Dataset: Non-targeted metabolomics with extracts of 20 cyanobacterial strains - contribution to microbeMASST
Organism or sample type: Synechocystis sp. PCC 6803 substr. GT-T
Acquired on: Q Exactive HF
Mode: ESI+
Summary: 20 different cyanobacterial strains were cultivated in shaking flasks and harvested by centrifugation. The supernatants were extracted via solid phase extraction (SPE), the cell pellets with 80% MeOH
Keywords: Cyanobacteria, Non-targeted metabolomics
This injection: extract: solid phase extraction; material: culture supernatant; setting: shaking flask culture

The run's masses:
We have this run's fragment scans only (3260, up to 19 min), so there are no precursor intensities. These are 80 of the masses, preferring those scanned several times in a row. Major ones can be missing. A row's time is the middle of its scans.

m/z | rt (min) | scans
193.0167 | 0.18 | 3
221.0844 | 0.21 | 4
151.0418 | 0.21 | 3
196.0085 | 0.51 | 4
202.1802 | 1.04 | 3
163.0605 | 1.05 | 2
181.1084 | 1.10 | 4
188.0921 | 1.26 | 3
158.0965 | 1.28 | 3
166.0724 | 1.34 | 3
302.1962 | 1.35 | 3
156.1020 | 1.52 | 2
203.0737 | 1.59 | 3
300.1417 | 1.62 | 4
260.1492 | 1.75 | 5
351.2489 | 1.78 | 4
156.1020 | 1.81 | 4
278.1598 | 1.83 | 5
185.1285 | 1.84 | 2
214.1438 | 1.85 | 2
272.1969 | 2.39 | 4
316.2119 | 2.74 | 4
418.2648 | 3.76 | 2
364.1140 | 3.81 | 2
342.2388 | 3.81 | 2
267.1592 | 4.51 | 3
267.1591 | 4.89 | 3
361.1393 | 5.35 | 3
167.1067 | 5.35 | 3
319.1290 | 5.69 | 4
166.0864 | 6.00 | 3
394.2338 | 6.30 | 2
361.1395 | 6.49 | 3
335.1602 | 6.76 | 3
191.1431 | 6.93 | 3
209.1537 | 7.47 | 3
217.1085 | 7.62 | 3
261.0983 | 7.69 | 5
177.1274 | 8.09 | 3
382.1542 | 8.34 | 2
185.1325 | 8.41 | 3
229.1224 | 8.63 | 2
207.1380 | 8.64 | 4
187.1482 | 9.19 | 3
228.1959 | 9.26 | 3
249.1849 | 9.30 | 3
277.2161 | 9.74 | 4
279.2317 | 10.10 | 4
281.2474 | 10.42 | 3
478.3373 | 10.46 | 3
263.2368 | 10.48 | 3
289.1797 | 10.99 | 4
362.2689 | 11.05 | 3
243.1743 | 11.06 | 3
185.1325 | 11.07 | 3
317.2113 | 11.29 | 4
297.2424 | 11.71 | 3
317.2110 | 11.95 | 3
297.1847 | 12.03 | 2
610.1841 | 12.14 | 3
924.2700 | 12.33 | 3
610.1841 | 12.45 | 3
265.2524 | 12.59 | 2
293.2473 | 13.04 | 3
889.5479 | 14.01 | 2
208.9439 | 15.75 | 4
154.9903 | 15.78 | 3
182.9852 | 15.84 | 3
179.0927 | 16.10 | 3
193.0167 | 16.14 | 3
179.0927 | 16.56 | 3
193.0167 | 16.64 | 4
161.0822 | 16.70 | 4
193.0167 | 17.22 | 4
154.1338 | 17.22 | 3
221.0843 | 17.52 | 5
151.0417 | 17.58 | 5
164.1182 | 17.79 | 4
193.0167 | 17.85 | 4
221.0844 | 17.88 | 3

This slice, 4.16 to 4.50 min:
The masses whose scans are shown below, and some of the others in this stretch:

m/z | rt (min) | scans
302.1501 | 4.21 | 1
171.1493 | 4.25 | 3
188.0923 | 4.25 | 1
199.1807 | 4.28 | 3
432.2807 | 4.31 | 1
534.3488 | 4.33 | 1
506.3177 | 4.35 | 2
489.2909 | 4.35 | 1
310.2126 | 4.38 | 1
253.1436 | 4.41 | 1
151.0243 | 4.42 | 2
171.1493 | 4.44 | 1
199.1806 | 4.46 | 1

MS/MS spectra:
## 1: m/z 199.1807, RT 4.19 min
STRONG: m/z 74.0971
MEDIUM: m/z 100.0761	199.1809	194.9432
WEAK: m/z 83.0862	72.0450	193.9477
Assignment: Ion C11H23N2O+, likely [M+H]+ of C11H22N2O; structure open. Confidence 0.96. Likely class: Organic carbonic acids and derivatives.
Annotated peaks: 72.0450 C3H6NO+; 74.0971 C4H12N+; 83.0862 C6H11+; 100.0761 C5H10NO+; 199.1809 C11H23N2O+ precursor
Chance of each structure for C11H22N2O [M+H]+: 3-cyclohexyl-1,1-diethylurea, CCN(CC)C(=O)NC1CCCCC1 (20%); something else (80%)

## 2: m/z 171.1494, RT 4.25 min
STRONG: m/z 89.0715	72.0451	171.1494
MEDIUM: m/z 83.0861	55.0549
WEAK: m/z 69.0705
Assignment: Ion C9H19N2O+, likely [M+H]+ of C9H18N2O; structure open. Confidence 0.90.
Annotated peaks: 55.0549 C4H7+; 69.0705 C5H9+; 72.0451 C3H6NO+; 83.0861 C6H11+; 89.0715 C3H9N2O+; 171.1494 C9H19N2O+ precursor
Chance of each structure for C9H18N2O [M+H]+: 3-Cyclohexyl-1,1-dimethylurea, CN(C)C(=O)NC1CCCCC1 (28%); something else (72%)

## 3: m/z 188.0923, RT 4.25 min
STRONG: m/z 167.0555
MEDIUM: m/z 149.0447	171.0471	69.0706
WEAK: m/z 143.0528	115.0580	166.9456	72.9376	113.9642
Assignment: Reads as siloxane background ion. Confidence 0.95.

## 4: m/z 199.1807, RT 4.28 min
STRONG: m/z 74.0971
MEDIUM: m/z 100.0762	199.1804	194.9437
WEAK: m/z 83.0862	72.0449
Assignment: Ion C11H23N2O+, likely [M+H]+ of C11H22N2O; structure open. Confidence 0.96. Likely class: Organic carbonic acids and derivatives.
Annotated peaks: 72.0449 C3H6NO+; 74.0971 C4H12N+; 83.0862 C6H11+; 100.0762 C5H10NO+; 199.1804 C11H23N2O+ precursor
Chance of each structure for C11H22N2O [M+H]+: 3-cyclohexyl-1,1-diethylurea, CCN(CC)C(=O)NC1CCCCC1 (20%); something else (80%)

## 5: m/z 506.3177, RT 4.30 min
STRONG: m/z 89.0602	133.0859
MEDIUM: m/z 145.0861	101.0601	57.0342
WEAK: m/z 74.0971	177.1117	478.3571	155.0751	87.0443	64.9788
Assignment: Ion C21H48NO12+, likely [M+NH4]+ of C21H44O12; structure open. Confidence 0.96.
Annotated peaks: 57.0342 C3H5O+; 87.0443 C4H7O2+; 89.0602 C4H9O2+; 101.0601 C5H9O2+; 133.0859 C6H13O3+; 145.0861 C7H13O3+; 177.1117 C8H17O4+
Chance of each structure for C21H44O12 [M+NH4]+: OCCOCCOCCOCCOCCOCC(O)COCCOCCOCCOCCO (in silico) (6%); OCCOCCOCCOCCOCCOCCOCC(O)COCCOCCOCCO (in silico) (6%); something else (88%)

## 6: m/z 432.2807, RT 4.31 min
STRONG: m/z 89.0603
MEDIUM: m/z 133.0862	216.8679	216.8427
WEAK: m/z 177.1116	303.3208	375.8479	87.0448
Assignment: [M+NH4]+ of C18H38O10, probably Nonaethylene glycol, OCCOCCOCCOCCOCCOCCOCCOCCOCCO. Confidence 0.83.
Annotated peaks: 87.0448 C4H7O2+; 89.0603 C4H9O2+ (*CCOCCO); 133.0862 C6H13O3+ (*CCOCCOCCO); 177.1116 C8H17O4+ (*CCOCCOCCOCCO)
Chance of each structure for C18H38O10 [M+NH4]+: Nonaethylene glycol, OCCOCCOCCOCCOCCOCCOCCOCCOCCO (83%); something else (17%)

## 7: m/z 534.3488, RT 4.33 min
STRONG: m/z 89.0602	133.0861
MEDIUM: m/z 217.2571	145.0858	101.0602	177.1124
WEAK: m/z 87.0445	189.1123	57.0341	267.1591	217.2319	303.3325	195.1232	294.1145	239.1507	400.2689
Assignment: Ion C23H52NO12+, likely [M+NH4]+ of C23H48O12; structure open. Confidence 0.93.
Annotated peaks: 57.0341 C3H5O+; 87.0445 C4H7O2+; 89.0602 C4H9O2+; 101.0602 C5H9O2+; 133.0861 C6H13O3+; 145.0858 C7H13O3+; 177.1124 C8H17O4+; 189.1123 C9H17O4+; 195.1232 C8H19O5+; 267.1591 C15H23O4+
Chance of each structure for C23H48O12 [M+NH4]+: COCCOCCOCCOCCOCCOCCOCCOCCOCCOCCOCCO (17%); CC(O)COCCOCCOCCOCCOCCOCCOCCOCCOCCOCCO (8%); something else (75%)

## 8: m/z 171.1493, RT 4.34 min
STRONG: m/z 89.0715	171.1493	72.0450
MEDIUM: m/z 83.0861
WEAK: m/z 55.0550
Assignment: Ion C9H19N2O+, likely [M+H]+ of C9H18N2O; structure open. Confidence 0.91.
Annotated peaks: 55.0550 C4H7+; 72.0450 C3H6NO+; 83.0861 C6H11+; 89.0715 C3H9N2O+; 171.1493 C9H19N2O+ precursor
Chance of each structure for C9H18N2O [M+H]+: 3-Cyclohexyl-1,1-dimethylurea, CN(C)C(=O)NC1CCCCC1 (28%); something else (72%)

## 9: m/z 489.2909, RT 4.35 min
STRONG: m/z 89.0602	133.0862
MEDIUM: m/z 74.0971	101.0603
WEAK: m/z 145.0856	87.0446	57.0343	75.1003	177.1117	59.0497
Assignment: Elutes with scan 5, and together they fit one molecule, C21H44O12, as [M+NH4]+ there and [M+H]+ here. That would make the ion C21H45O12+.
Annotated peaks: 57.0343 C3H5O+; 87.0446 C4H7O2+; 89.0602 C4H9O2+; 101.0603 C5H9O2+; 133.0862 C6H13O3+; 145.0856 C7H13O3+; 177.1117 C8H17O4+

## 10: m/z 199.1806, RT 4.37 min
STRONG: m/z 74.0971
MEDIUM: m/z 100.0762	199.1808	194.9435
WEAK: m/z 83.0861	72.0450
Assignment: Ion C11H23N2O+, likely [M+H]+ of C11H22N2O; structure open. Confidence 0.96. Likely class: Organic carbonic acids and derivatives.
Annotated peaks: 72.0450 C3H6NO+; 74.0971 C4H12N+; 83.0861 C6H11+; 100.0762 C5H10NO+; 199.1808 C11H23N2O+ precursor
Chance of each structure for C11H22N2O [M+H]+: 3-cyclohexyl-1,1-diethylurea, CCN(CC)C(=O)NC1CCCCC1 (20%); something else (80%)

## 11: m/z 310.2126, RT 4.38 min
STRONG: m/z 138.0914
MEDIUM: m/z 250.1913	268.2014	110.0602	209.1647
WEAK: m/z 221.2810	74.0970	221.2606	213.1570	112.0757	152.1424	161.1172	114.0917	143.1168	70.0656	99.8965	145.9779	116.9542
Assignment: Best ion formula, uncertain: C16H28N3O3+. Confidence 0.84.
Annotated peaks: 70.0656 C4H8N+; 74.0970 C4H12N+; 110.0602 C6H8NO+; 112.0757 C6H10NO+; 114.0917 C6H12NO+; 138.0914 C8H12NO+; 161.1172 C8H17O3+; 209.1647 C12H21N2O+; 250.1913 C14H24N3O+

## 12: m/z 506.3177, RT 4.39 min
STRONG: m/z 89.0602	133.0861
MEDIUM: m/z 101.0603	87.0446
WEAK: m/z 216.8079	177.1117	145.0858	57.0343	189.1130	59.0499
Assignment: Ion C21H48NO12+, likely [M+NH4]+ of C21H44O12; structure open. Confidence 0.97.
Annotated peaks: 57.0343 C3H5O+; 87.0446 C4H7O2+; 89.0602 C4H9O2+; 101.0603 C5H9O2+; 133.0861 C6H13O3+; 145.0858 C7H13O3+; 177.1117 C8H17O4+
Chance of each structure for C21H44O12 [M+NH4]+: OCCOCCOCCOCCOCCOCC(O)COCCOCCOCCOCCO (in silico) (6%); OCCOCCOCCOCCOCCOCCOCC(O)COCCOCCOCCO (in silico) (6%); something else (88%)

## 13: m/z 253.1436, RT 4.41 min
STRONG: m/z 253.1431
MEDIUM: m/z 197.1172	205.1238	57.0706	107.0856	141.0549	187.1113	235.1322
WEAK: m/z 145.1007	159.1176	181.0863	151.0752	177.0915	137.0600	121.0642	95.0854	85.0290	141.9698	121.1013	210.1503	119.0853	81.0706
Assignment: The ion is C14H21O4+. Confidence 0.97.
Annotated peaks: 57.0706 C4H9+; 81.0706 C6H9+; 85.0290 C4H5O2+; 95.0854 C7H11+; 107.0856 C8H11+; 119.0853 C9H11+; 121.0642 C8H9O+; 121.1013 C9H13+; 137.0600 C8H9O2+; 141.0549 C7H9O3+; 145.1007 C11H13+; 151.0752 C9H11O2+; 159.1176 C12H15+; 177.0915 C11H13O2+; 181.0863 C10H13O3+; 187.1113 C13H15O+; 197.1172 C11H17O3+; 253.1431 C14H21O4+ precursor
Chance of each structure for C14H20O4 [M+H]+: Talaperoxide d, CC1(C)CCC(=O)C2(C)OOC3CC12CCC3=O (15%); C=CCC1(O)CC2CC(C(C)(C)O)OC2=CC1=O (3%); something else (82%)

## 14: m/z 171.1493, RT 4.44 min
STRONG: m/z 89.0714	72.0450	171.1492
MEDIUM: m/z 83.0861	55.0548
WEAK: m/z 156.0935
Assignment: Ion C9H19N2O+, likely [M+H]+ of C9H18N2O; structure open. Confidence 0.90.
Annotated peaks: 55.0548 C4H7+; 72.0450 C3H6NO+; 83.0861 C6H11+; 89.0714 C3H9N2O+; 171.1492 C9H19N2O+ precursor
Chance of each structure for C9H18N2O [M+H]+: 3-Cyclohexyl-1,1-dimethylurea, CN(C)C(=O)NC1CCCCC1 (28%); something else (72%)

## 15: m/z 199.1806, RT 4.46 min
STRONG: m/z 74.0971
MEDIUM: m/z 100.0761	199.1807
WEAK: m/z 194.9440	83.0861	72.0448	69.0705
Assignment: Ion C11H23N2O+, likely [M+H]+ of C11H22N2O; structure open. Confidence 0.96. Likely class: Organic carbonic acids and derivatives.
Annotated peaks: 72.0448 C3H6NO+; 74.0971 C4H12N+; 83.0861 C6H11+; 100.0761 C5H10NO+; 199.1807 C11H23N2O+ precursor
Chance of each structure for C11H22N2O [M+H]+: 3-cyclohexyl-1,1-diethylurea, CCN(CC)C(=O)NC1CCCCC1 (20%); something else (80%)

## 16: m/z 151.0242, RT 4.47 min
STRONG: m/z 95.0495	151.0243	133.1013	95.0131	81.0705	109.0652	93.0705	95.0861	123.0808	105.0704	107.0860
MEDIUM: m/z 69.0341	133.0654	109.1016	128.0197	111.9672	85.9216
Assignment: Unassigned.

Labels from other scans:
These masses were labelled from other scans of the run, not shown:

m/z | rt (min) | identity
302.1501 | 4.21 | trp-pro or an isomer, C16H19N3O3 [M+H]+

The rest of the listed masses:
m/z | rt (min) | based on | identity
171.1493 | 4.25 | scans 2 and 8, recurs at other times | probably C9H18N2O [M+H]+ (perhaps background, or a peak's tail)
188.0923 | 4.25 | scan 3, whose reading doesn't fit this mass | unknown
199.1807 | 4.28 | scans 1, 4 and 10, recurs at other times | probably C11H22N2O [M+H]+ (perhaps background, or a peak's tail)
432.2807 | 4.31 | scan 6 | likely Nonaethylene glycol, C18H38O10 [M+NH4]+, usually a lab contaminant
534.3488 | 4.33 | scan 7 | probably C23H48O12 [M+NH4]+
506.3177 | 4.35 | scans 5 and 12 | probably C21H44O12 [M+NH4]+, in a PEG-type series, so probably a contaminant
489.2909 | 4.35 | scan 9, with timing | probably [M+H]+ of the molecule that gives 506.3177 (C21H44O12), in a PEG-type series, so probably a contaminant
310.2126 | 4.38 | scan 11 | tentatively C16H28N3O3+
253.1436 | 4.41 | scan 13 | C14H21O4+
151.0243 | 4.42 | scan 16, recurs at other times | unknown (perhaps background, or a peak's tail)
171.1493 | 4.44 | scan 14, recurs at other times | probably C9H18N2O [M+H]+ (perhaps background, or a peak's tail)
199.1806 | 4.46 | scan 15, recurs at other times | probably C11H22N2O [M+H]+ (perhaps background, or a peak's tail)

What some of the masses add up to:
- At 4.35 min, 2 masses probably come from one molecule, C21H44O12, in a PEG-type series, so probably a contaminant: 506.3177 [M+NH4]+ and 489.2909 [M+H]+.